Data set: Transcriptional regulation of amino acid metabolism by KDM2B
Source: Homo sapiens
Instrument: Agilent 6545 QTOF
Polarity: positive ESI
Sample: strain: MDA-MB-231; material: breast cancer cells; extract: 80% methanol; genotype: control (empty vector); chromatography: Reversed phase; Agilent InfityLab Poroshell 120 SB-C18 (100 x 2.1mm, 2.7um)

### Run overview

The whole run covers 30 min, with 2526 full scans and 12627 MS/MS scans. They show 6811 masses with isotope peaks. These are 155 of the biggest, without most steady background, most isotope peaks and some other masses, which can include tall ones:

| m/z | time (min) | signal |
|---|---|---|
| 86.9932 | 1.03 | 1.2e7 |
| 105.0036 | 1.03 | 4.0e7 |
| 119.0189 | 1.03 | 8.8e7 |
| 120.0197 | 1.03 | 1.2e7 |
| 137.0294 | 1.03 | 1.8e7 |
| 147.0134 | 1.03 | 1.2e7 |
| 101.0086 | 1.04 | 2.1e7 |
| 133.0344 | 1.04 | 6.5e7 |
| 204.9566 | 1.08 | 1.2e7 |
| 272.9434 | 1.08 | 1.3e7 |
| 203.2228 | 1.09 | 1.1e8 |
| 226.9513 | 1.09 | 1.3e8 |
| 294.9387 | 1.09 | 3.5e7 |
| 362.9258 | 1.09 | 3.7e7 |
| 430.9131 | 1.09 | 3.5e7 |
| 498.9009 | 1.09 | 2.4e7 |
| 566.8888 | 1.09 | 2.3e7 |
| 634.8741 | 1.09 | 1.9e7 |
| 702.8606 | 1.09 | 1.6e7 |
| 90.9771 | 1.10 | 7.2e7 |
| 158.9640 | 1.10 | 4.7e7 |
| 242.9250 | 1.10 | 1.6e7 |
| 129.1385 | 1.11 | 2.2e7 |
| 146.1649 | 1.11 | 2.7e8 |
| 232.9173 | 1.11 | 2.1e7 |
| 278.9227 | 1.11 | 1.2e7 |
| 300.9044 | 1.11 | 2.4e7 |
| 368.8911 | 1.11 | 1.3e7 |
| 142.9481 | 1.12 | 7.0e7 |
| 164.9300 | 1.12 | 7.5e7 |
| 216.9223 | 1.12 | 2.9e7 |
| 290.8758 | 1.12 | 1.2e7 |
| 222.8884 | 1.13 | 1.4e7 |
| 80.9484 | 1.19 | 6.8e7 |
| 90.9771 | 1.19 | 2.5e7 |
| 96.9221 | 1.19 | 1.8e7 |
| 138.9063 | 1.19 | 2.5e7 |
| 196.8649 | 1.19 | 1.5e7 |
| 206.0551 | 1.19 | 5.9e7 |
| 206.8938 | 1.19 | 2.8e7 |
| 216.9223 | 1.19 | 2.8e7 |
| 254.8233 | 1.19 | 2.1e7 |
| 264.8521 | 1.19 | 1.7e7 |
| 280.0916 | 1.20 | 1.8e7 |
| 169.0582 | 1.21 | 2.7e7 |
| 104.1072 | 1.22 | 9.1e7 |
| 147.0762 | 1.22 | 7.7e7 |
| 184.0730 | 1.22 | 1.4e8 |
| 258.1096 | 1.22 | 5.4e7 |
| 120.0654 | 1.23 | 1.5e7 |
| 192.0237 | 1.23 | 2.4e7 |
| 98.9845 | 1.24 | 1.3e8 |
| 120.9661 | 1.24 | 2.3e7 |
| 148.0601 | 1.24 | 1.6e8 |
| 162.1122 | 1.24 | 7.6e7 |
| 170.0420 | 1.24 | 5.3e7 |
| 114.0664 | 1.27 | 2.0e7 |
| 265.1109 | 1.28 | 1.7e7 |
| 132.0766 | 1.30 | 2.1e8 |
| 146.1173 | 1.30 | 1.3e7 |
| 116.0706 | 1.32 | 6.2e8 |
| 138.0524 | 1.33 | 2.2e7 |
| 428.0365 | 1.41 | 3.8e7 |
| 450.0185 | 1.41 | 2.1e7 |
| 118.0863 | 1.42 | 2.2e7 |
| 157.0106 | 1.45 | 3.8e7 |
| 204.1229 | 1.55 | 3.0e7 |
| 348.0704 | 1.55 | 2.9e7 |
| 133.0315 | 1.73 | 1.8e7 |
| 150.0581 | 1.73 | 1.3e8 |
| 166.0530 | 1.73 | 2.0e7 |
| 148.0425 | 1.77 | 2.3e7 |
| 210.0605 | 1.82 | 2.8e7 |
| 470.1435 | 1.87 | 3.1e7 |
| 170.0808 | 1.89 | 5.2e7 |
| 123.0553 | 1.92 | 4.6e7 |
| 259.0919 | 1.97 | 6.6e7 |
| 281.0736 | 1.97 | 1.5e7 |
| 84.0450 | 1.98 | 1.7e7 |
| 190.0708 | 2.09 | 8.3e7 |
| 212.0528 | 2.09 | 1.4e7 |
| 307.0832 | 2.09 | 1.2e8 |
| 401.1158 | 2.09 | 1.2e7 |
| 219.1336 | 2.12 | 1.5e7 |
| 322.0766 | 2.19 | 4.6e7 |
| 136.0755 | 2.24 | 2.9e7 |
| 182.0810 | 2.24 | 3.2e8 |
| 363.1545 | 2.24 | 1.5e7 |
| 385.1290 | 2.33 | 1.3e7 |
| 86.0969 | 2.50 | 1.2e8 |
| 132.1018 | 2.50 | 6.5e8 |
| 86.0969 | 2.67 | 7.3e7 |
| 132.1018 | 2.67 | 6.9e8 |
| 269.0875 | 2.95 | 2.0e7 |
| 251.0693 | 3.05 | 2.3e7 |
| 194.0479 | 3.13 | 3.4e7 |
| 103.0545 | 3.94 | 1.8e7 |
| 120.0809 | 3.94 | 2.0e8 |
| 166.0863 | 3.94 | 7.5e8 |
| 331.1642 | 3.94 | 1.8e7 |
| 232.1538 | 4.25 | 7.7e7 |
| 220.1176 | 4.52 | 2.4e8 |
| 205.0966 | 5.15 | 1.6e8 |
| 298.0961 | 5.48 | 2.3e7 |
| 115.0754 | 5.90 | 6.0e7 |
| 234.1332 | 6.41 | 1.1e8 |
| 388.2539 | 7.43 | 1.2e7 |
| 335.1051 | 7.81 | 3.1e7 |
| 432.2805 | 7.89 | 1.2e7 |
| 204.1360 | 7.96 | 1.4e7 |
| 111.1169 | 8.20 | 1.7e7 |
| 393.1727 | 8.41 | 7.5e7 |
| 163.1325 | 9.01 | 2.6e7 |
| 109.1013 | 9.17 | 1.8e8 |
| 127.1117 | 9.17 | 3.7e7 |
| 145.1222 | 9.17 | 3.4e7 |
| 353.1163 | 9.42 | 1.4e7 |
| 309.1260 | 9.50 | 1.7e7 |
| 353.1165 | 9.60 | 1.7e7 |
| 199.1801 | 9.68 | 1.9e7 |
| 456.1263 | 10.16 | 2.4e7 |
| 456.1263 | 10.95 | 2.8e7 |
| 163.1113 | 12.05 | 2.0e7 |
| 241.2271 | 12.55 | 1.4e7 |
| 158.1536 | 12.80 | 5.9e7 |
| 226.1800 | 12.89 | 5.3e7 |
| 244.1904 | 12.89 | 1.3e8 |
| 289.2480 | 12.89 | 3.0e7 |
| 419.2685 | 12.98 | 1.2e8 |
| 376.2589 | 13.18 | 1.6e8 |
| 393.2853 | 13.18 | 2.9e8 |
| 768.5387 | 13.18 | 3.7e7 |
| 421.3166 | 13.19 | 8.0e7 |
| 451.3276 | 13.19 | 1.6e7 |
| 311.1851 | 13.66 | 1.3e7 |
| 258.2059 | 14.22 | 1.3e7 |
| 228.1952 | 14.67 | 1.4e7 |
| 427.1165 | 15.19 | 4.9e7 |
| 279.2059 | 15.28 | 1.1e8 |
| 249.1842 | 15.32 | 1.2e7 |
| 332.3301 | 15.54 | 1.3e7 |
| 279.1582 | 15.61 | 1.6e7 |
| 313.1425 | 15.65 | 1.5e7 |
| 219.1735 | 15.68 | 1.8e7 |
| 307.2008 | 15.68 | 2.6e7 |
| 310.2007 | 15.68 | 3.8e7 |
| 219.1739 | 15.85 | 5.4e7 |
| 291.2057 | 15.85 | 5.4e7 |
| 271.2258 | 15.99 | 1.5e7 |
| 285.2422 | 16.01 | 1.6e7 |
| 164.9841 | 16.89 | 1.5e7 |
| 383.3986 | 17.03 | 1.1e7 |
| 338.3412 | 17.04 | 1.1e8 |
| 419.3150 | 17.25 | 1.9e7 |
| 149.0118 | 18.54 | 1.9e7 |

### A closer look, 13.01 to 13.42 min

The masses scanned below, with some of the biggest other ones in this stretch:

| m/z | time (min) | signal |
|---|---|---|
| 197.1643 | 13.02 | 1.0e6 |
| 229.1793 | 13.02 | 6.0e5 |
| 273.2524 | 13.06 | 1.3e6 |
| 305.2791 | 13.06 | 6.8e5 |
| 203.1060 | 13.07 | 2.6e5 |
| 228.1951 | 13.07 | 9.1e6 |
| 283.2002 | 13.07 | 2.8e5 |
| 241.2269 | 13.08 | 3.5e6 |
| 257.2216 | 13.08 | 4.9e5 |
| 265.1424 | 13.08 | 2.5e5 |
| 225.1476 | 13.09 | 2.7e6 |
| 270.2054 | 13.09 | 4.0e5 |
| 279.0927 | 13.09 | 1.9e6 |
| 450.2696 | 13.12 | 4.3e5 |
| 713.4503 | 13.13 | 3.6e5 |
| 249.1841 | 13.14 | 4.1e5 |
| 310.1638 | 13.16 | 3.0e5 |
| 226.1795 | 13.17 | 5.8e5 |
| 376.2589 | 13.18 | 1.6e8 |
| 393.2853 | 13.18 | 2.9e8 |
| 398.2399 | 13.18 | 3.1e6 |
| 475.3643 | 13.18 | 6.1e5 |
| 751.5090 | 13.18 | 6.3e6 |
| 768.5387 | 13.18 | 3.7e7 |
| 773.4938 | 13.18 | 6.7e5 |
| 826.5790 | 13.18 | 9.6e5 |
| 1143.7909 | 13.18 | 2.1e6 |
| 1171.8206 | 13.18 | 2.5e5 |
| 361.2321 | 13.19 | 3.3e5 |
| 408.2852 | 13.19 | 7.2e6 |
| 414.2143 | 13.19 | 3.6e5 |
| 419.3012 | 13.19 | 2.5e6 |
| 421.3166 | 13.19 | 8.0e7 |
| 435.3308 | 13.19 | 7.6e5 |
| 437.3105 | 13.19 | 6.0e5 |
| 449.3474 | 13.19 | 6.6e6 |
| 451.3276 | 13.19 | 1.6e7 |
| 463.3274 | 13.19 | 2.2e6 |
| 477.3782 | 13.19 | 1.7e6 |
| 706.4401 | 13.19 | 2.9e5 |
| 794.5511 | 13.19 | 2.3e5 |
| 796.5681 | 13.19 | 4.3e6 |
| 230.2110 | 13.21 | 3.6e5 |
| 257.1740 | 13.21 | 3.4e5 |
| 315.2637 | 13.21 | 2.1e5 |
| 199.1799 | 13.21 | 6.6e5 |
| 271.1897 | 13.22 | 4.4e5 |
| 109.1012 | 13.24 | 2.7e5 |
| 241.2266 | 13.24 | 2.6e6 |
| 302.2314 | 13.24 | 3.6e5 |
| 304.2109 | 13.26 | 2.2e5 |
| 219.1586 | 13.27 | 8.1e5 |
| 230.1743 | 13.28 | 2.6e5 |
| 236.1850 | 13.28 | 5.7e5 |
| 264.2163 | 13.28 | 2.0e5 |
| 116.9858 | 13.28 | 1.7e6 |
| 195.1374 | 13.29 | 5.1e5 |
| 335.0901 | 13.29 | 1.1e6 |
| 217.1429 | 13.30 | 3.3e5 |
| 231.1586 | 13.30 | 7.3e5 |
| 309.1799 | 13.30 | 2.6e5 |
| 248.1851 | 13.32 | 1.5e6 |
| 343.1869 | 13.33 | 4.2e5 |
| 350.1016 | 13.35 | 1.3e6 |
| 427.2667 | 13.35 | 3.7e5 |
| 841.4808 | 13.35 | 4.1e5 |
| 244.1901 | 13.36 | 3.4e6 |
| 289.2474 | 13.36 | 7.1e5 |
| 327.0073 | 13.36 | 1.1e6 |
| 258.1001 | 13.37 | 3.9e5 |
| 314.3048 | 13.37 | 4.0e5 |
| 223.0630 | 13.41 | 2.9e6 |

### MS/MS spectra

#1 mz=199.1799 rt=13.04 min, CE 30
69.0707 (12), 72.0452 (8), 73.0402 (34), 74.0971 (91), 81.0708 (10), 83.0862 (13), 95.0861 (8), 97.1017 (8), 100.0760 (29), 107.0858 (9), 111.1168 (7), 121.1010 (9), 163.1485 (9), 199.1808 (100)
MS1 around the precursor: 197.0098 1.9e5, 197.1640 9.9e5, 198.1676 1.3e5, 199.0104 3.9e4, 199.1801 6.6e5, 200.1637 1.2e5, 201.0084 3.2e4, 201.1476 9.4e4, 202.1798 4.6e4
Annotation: Assigned ions: 100.0760 C5H10NO+, 83.0862 C6H11+, 74.0971 C4H12N+, 73.0402 C2H5N2O+. Likely formula C11H22N2O ([M+H]+, ion C11H23N2O+). Confidence 0.91.
Possible structures for C11H22N2O [M+H]+ (probability): 3-cyclohexyl-1,1-diethylurea, CCN(CC)C(=O)NC1CCCCC1 10%; not listed 90%

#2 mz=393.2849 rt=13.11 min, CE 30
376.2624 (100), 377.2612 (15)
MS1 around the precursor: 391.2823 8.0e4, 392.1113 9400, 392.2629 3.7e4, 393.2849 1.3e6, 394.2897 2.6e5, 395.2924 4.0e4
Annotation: Ion formula probably C21H37N4O3+.

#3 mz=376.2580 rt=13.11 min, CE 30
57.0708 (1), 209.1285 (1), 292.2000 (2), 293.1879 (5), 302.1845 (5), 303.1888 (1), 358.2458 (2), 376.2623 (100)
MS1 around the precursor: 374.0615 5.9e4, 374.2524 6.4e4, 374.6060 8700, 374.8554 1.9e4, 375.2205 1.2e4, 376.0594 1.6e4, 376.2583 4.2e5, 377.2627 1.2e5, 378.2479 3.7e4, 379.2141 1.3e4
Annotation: Comes out with scan 2, and the two masses fit one molecule, C21H33N3O3, as [M+NH4]+ there and [M+H]+ here. That would make the ion C21H34N3O3+.

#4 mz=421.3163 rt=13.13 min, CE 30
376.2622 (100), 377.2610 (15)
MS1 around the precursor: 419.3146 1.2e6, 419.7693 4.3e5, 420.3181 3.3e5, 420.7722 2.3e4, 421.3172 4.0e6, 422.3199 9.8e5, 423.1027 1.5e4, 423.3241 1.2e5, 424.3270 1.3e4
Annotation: Ion formula probably C23H41N4O3+. Confidence 0.51.

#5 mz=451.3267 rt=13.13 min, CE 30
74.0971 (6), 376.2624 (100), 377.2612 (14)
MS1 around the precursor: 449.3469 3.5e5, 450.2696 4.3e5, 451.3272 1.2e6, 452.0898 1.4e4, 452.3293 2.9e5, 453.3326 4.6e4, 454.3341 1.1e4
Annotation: Fragments with one fitting formula: 74.0971 C4H12N+. Tentative formulas, best first: C24H43N4O4+ 0.52. If right, neutral C24H42N4O4, [M+H]+.

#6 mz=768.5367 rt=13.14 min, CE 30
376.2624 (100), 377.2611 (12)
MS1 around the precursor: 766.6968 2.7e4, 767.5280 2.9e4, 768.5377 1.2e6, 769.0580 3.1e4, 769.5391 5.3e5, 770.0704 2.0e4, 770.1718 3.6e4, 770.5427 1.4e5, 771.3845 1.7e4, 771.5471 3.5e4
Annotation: Elutes with scan 2, and together they fit one molecule, C21H33N3O3, as [M+NH4]+ there and [2M+NH4]+ here. Likely CC(C)(C)C(=O)Nc1cc(NC(=O)C(C)(C)C)cc(NC(=O)C(C)(C)C)c1 (C21H33N3O3, [2M+NH4]+). Another ion of the same compound would help confirm this. Confidence 0.70.

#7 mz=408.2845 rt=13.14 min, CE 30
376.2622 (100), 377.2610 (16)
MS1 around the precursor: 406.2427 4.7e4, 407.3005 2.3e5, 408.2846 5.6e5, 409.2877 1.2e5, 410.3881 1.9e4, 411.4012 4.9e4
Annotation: Tentative formulas, best first: C22H38N3O4+ 0.82. If right, neutral C22H37N3O4, [M+H]+.

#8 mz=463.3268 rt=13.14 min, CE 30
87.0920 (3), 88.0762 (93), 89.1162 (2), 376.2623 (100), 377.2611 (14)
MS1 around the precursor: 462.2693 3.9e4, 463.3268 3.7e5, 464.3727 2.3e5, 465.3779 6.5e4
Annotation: Fragments with one fitting formula: 88.0762 C4H10NO+. Tentative formulas, best first: C25H43N4O4+ 0.51. If right, neutral C25H42N4O4, [M+H]+.

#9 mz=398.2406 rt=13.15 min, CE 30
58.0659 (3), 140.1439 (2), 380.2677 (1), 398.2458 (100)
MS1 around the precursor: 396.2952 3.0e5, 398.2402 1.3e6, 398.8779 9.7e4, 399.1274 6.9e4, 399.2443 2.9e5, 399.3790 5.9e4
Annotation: Comes out with scan 2, and together they fit one molecule, C21H33N3O3, as [M+NH4]+ there and [M+Na]+ here. Going by this scan only: Assigned product ions: 140.1439 C9H18N+, 58.0659 C3H8N+. Ion formula probably C23H32N3O3+. Confidence 0.65.

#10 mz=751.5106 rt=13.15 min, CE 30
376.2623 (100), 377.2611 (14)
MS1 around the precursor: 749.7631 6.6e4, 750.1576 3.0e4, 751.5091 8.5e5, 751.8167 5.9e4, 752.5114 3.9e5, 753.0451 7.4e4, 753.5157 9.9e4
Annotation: Comes out with scan 2, and together they fit one molecule, C21H33N3O3, as [M+NH4]+ there and [2M+H]+ here. Likely CC(C)(C)C(=O)Nc1cc(NC(=O)C(C)(C)C)cc(NC(=O)C(C)(C)C)c1 (C21H33N3O3, [2M+H]+). Another ion of the same compound would help confirm this. Confidence 0.72.

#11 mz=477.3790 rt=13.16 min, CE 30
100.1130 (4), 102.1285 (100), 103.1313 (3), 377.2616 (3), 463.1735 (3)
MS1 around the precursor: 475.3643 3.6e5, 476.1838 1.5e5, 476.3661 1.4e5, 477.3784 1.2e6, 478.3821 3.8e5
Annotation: Fragments with one fitting formula: 102.1285 C6H16N+. Tentative formulas, best first: C27H49N4O3+ 0.57. If right, neutral C27H48N4O3, [M+H]+.

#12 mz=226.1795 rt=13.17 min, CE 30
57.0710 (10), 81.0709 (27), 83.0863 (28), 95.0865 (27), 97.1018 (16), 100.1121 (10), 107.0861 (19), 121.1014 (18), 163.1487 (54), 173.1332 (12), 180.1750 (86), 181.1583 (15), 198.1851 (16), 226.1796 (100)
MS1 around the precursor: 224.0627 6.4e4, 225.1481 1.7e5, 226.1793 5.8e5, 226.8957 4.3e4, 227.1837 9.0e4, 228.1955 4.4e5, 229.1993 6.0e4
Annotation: Assigned product ions: 180.1750 C12H22N+, 163.1487 C12H19+, 83.0863 C6H11+. Composition C13H24NO2+; not identified further. Confidence 1.00.

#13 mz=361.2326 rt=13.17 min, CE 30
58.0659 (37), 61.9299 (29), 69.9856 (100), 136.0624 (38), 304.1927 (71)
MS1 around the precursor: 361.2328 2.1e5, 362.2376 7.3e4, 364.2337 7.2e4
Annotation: Ion formula probably C17H33N2O6+. Another ion of the same compound would help confirm this. Much of the strong signal is not assigned to this ion.

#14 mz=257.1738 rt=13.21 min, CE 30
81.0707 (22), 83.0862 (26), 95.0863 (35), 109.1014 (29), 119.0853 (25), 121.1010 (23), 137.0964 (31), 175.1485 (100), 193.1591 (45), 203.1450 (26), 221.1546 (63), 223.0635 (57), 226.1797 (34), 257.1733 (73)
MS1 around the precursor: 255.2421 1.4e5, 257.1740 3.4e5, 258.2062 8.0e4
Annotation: Precursor loses 2 H2O to 221.1546, CH2O2 + H2O to 193.1591. Fragments with one fitting formula: 137.0964 C9H13O+, 121.1010 C9H13+, 109.1014 C8H13+, 95.0863 C7H11+, 83.0862 C6H11+.

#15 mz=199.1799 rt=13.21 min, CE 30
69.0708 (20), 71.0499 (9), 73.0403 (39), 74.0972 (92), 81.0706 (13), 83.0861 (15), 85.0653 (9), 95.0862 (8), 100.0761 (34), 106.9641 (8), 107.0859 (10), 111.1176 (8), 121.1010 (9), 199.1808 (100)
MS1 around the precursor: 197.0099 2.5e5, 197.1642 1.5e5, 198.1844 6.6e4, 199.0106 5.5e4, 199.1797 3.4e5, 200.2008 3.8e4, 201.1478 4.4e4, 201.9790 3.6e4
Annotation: Assigned product ions: 100.0761 C5H10NO+, 74.0972 C4H12N+, 73.0403 C2H5N2O+, 69.0708 C5H9+. Likely formula C11H22N2O ([M+H]+, ion C11H23N2O+). Confidence 0.90.
Possible structures for C11H22N2O [M+H]+ (probability): 3-cyclohexyl-1,1-diethylurea, CCN(CC)C(=O)NC1CCCCC1 10%; not listed 90%

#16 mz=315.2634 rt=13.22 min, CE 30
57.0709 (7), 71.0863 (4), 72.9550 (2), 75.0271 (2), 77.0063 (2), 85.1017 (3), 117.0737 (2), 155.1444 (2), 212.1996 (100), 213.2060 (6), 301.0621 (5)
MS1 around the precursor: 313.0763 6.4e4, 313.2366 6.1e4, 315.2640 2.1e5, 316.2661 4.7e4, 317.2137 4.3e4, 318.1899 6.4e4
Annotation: Composition C17H35N2O3+; not identified further. A better scan would help confirm this.

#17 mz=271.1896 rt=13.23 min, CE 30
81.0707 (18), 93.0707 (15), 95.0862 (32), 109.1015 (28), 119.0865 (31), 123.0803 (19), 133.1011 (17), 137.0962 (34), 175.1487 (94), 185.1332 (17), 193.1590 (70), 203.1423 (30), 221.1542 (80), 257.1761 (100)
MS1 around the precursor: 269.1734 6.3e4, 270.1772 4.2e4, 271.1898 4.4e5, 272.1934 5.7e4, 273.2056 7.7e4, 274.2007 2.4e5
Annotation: Assigned ions: 257.1761 C14H25O4+, 221.1542 C14H21O2+, 175.1487 C13H19+. A weak lead: FA 14:2;O2 methyl ester, C15H26O4, [M+H]+. Confidence 0.54.

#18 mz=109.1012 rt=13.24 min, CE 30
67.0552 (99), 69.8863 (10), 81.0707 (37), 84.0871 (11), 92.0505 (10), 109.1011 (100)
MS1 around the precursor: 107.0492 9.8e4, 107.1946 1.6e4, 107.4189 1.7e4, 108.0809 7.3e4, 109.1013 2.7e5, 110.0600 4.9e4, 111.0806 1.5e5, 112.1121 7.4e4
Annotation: Assigned ions: 81.0707 C6H9+, 67.0552 C5H7+. Composition C8H13+; not identified further. Confidence 0.94.

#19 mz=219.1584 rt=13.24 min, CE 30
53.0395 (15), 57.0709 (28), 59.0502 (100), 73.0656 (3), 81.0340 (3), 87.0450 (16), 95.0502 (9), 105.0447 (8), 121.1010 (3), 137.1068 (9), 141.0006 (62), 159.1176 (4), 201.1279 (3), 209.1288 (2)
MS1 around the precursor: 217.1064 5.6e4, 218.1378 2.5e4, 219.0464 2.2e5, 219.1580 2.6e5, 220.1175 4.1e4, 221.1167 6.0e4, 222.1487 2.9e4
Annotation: Ion formula probably C11H23O4+. Another ion of the same compound would help confirm this. Confidence 0.74.

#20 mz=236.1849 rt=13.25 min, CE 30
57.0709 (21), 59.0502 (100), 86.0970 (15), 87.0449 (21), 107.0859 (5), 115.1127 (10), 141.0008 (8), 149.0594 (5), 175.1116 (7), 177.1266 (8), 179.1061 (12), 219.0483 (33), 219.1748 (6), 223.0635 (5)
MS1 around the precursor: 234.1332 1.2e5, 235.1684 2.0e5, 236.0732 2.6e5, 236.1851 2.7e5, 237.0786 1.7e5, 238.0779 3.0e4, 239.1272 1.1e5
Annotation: Fragment formulas: 115.1127 C7H15O+, 107.0859 C8H11+, 87.0449 C4H7O2+, 59.0502 C3H7O+, 57.0709 C4H9+. Likely formula C11H22O4 ([M+NH4]+, ion C11H26NO4+). Confidence 0.75.

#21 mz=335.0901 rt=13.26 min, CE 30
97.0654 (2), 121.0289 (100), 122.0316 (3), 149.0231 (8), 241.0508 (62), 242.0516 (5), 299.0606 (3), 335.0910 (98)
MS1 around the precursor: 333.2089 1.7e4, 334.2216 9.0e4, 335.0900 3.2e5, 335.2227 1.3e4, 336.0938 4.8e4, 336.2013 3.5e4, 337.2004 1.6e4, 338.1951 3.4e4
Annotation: Fragments: 241.0508 C14H9O4+, 149.0231 C8H5O3+, 121.0289 C7H5O2+. Likely formula C20H14O5 ([M+H]+, ion C20H15O5+). Confidence 0.84.
Possible structures for C20H14O5 [M+H]+ (probability): O=C(c1ccc(O)cc1)c1ccc(O)c(C(=O)c2ccc(O)cc2)c1 34%; 7-hydroxy-3,3-bis(4-hydroxyphenyl)-2-benzofuran-1-one, O=C1OC(c2ccc(O)cc2)(c2ccc(O)cc2)c2cccc(O)c21 5%; 4-hydroxy-3,3-bis(4-hydroxyphenyl)-2-benzofuran-1-one, O=C1OC(c2ccc(O)cc2)(c2ccc(O)cc2)c2c(O)cccc21 5%; O=C(c1ccc(O)cc1)c1cc(O)cc(C(=O)c2ccc(O)cc2)c1 4%; not listed 52%

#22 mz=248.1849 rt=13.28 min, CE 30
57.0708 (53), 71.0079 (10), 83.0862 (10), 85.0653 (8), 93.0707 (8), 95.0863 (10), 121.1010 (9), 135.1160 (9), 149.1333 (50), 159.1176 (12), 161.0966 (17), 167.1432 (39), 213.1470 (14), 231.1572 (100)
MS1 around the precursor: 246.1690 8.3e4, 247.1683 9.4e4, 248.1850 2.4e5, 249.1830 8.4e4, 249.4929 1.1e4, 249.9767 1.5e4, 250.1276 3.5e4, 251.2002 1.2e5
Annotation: Composition C12H26NO4+; not identified further. Confidence 1.00. Likely class: Fatty Acyls.

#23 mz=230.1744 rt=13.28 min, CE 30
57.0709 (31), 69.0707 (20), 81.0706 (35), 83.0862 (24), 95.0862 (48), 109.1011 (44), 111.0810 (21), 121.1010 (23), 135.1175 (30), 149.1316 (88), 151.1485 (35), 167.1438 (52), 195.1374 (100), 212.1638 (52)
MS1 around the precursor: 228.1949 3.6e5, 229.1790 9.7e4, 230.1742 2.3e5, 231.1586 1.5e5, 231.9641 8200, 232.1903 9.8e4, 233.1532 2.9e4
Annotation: Precursor loses H2O + NH3 to 195.1374. Peaks explained: 167.1438 C11H19O+, 95.0862 C7H11+. Likely formula C12H20O3 ([M+NH4]+, ion C12H24NO3+). Confidence 0.87.

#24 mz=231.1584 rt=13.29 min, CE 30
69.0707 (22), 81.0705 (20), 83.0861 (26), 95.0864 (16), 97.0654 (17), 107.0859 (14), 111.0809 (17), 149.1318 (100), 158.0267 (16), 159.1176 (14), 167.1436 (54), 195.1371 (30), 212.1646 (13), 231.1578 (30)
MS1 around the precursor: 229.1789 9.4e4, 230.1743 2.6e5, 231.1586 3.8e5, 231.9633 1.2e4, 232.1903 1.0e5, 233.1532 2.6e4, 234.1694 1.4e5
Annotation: Precursor loses CH2O2 + H2O to 167.1436. Peaks explained: 167.1436 C11H19O+, 111.0809 C7H11O+, 97.0654 C6H9O+, 83.0861 C6H11+, 81.0705 C6H9+, 69.0707 C5H9+. Composition C12H23O4+; not identified further. Confidence 1.00. Likely class: Fatty Acyls.

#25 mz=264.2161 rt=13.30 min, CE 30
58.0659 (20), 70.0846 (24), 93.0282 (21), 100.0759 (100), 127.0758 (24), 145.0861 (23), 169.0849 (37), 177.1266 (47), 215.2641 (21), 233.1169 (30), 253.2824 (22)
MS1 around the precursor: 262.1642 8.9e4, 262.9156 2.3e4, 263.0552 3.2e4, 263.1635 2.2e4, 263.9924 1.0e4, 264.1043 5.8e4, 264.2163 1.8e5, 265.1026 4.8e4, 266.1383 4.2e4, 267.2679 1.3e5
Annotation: Fragment formulas: 145.0861 C7H13O3+, 127.0758 C7H11O2+, 100.0759 C5H10NO+. Likely formula C13H29NO4 ([M+H]+, ion C13H30NO4+). Much of the strong signal is not assigned to this ion.

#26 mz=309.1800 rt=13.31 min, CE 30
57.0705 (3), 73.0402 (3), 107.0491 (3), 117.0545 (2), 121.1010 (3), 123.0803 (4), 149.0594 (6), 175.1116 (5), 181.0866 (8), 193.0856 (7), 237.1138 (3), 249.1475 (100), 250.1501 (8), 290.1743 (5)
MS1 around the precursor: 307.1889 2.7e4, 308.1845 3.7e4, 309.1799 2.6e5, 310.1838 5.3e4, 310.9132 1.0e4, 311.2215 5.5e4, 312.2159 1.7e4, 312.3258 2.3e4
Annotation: Ion formula probably C16H25N2O4+. Another ion of the same compound would help confirm this.

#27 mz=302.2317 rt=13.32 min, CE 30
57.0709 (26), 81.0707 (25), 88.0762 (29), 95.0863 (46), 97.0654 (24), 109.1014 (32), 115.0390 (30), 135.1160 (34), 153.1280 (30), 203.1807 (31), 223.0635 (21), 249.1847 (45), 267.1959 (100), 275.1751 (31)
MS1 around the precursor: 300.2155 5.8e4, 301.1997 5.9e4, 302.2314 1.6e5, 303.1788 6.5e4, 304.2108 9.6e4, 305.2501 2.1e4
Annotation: Fragments: 267.1959 C16H27O3+, 109.1014 C8H13+, 95.0863 C7H11+. Composition C16H32NO4+; not identified further. Confidence 0.99.

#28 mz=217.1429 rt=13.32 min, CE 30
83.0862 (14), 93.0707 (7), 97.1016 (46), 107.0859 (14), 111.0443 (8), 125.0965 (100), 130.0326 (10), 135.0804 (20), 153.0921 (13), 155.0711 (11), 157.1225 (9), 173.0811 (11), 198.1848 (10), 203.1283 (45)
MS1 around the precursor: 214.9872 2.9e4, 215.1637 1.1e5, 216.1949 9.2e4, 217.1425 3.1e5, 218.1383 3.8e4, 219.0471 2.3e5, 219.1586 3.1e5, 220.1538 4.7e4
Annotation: Assigned product ions: 203.1283 C10H19O4+, 125.0965 C8H13O+, 97.1016 C7H13+. [M+H]+ of C11H20O4; a weak lead is Dimethyl azelate, COC(=O)CCCCCCCC(=O)OC or something close to it. Confidence 0.52. Likely class: Fatty Acyls.
Possible structures for C11H20O4 [M+H]+ (probability): Dimethyl azelate, COC(=O)CCCCCCCC(=O)OC 40%; 10-Methoxy-10-oxodecanoic acid, COC(=O)CCCCCCCCC(=O)O 4%; not listed 56%

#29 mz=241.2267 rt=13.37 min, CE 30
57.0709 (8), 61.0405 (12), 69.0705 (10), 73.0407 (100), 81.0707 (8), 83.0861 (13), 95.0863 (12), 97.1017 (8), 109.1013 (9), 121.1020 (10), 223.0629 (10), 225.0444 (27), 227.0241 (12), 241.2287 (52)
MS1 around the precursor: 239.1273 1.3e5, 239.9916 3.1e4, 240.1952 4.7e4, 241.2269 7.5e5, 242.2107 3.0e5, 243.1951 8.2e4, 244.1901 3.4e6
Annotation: Assigned product ions: 83.0861 C6H11+, 73.0407 C2H5N2O+. Ion formula probably C14H29N2O+. Confidence 0.76.

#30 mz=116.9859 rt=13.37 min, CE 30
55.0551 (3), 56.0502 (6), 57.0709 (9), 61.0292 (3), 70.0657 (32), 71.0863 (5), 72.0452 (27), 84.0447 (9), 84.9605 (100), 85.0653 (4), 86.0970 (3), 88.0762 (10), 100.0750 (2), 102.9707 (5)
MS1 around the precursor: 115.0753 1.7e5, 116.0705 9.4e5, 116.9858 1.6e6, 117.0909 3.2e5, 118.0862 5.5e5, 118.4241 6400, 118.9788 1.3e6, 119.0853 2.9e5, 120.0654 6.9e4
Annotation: Precursor loses CH4O to 84.9605.

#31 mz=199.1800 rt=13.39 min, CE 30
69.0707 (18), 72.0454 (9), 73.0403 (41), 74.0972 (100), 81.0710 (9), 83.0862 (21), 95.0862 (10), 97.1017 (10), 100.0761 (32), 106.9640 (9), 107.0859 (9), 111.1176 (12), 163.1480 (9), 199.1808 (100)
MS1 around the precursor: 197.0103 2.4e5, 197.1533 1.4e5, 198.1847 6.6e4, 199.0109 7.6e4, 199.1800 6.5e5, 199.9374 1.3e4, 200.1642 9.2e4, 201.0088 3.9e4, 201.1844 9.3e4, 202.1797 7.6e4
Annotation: Peaks explained: 111.1176 C8H15+, 100.0761 C5H10NO+, 83.0862 C6H11+, 74.0972 C4H12N+, 73.0403 C2H5N2O+, 69.0707 C5H9+. Likely formula C11H22N2O ([M+H]+, ion C11H23N2O+). Confidence 0.91.
Possible structures for C11H22N2O [M+H]+ (probability): 3-cyclohexyl-1,1-diethylurea, CCN(CC)C(=O)NC1CCCCC1 10%; not listed 90%

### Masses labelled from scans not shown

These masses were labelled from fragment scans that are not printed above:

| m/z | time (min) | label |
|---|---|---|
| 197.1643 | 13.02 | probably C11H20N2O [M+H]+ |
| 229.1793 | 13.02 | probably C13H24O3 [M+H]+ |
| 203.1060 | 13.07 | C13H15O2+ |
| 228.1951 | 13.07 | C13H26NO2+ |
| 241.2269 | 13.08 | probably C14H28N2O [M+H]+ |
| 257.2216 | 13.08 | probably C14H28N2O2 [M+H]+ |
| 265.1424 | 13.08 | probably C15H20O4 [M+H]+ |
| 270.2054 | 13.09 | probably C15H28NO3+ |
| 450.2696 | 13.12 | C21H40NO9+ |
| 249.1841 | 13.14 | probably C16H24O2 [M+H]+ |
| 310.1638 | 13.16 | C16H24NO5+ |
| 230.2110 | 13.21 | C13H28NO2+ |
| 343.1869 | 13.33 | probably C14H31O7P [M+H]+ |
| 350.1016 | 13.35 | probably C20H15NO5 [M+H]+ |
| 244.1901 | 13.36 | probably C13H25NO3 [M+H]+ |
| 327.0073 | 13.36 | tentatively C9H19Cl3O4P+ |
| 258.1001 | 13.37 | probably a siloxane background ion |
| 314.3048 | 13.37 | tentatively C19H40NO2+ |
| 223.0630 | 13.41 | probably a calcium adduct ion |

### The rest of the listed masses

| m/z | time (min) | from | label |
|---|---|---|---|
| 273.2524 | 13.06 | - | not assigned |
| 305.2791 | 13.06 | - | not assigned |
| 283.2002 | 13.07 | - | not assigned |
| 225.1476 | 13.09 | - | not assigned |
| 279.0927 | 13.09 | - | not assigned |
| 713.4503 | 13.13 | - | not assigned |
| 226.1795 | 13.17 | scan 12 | C13H24NO2+ |
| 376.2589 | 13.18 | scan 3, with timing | probably [M+H]+ of the molecule that gives 768.5387 (C21H33N3O3), usually a lab contaminant |
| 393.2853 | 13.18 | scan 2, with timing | probably [M+NH4]+ of the molecule that gives 768.5387 (C21H33N3O3), usually a lab contaminant |
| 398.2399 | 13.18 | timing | probably [M+Na]+ of the molecule that gives 751.5090 (C21H33N3O3), usually a lab contaminant |
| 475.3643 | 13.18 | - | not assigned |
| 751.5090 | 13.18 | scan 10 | likely CC(C)(C)C(=O)Nc1cc(NC(=O)C(C)(C)C)cc(NC(=O)C(C)(C)C)c1, C21H33N3O3 [2M+H]+, usually a lab contaminant |
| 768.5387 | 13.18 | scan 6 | likely CC(C)(C)C(=O)Nc1cc(NC(=O)C(C)(C)C)cc(NC(=O)C(C)(C)C)c1, C21H33N3O3 [2M+NH4]+, usually a lab contaminant |
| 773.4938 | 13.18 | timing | probably [2M+Na]+ of the molecule that gives 768.5387 (C21H33N3O3), usually a lab contaminant |
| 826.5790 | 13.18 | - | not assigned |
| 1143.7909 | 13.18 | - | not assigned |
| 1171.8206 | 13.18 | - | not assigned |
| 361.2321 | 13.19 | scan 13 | tentatively C17H33N2O6+ (the spectrum may be mixed) |
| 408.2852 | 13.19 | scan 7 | not assigned |
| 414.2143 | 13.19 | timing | probably [M+K]+ of the molecule that gives 751.5090 (C21H33N3O3), usually a lab contaminant |
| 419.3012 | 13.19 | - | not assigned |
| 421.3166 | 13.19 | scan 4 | tentatively C23H41N4O3+ |
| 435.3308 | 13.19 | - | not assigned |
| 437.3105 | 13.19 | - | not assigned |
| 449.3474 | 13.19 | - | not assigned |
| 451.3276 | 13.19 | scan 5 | not assigned |
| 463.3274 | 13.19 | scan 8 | not assigned |
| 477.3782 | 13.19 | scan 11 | not assigned |
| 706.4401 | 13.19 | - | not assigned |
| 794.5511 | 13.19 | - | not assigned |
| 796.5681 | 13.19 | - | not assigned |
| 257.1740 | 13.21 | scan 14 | not assigned |
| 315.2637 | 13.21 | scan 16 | probably C17H35N2O3+ |
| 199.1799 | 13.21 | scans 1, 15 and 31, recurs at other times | probably C11H22N2O [M+H]+ (perhaps background, or a peak's tail) |
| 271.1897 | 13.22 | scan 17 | tentatively FA 14:2;O2 methyl ester, C15H26O4 [M+H]+ |
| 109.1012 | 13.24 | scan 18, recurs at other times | C8H13+ (perhaps background, or a peak's tail) |
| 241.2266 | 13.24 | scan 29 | tentatively C14H29N2O+ |
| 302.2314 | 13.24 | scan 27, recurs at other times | C16H32NO4+ (perhaps background, or a peak's tail) |
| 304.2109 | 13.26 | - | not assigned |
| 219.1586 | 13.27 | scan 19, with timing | probably [M+H]+ of the molecule that gives 236.1850 (C11H22O4) |
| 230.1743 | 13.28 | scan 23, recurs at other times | probably C12H20O3 [M+NH4]+ (perhaps background, or a peak's tail) |
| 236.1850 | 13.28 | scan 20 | probably C11H22O4 [M+NH4]+ |
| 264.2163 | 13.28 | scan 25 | probably C13H29NO4 [M+H]+ (the spectrum may be mixed) |
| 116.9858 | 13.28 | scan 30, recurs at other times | not assigned (perhaps background, or a peak's tail) |
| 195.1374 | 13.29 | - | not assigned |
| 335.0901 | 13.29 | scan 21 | probably C20H14O5 [M+H]+ |
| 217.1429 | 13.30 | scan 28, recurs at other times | tentatively Dimethyl azelate or an isomer, C11H20O4 [M+H]+ (perhaps background, or a peak's tail) |
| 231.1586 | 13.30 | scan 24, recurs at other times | C12H23O4+ (perhaps background, or a peak's tail) |
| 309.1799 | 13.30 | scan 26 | tentatively C16H25N2O4+ |
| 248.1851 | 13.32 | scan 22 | C12H26NO4+ |
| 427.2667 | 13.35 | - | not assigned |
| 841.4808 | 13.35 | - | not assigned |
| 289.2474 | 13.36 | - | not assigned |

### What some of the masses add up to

- At 13.18 min, 4 masses probably come from one molecule, likely CC(C)(C)C(=O)Nc1cc(NC(=O)C(C)(C)C)cc(NC(=O)C(C)(C)C)c1 (C21H33N3O3), usually a lab contaminant: 768.5387 [2M+NH4]+, 376.2589 [M+H]+, 393.2853 [M+NH4]+ and 773.4938 [2M+Na]+.
- At 13.18 min, 3 masses probably come from one molecule, likely CC(C)(C)C(=O)Nc1cc(NC(=O)C(C)(C)C)cc(NC(=O)C(C)(C)C)c1 (C21H33N3O3), usually a lab contaminant: 751.5090 [2M+H]+, 398.2399 [M+Na]+ and 414.2143 [M+K]+.
- At 13.28 min, 2 masses probably come from one molecule, C11H22O4: 236.1850 [M+NH4]+ and 219.1586 [M+H]+.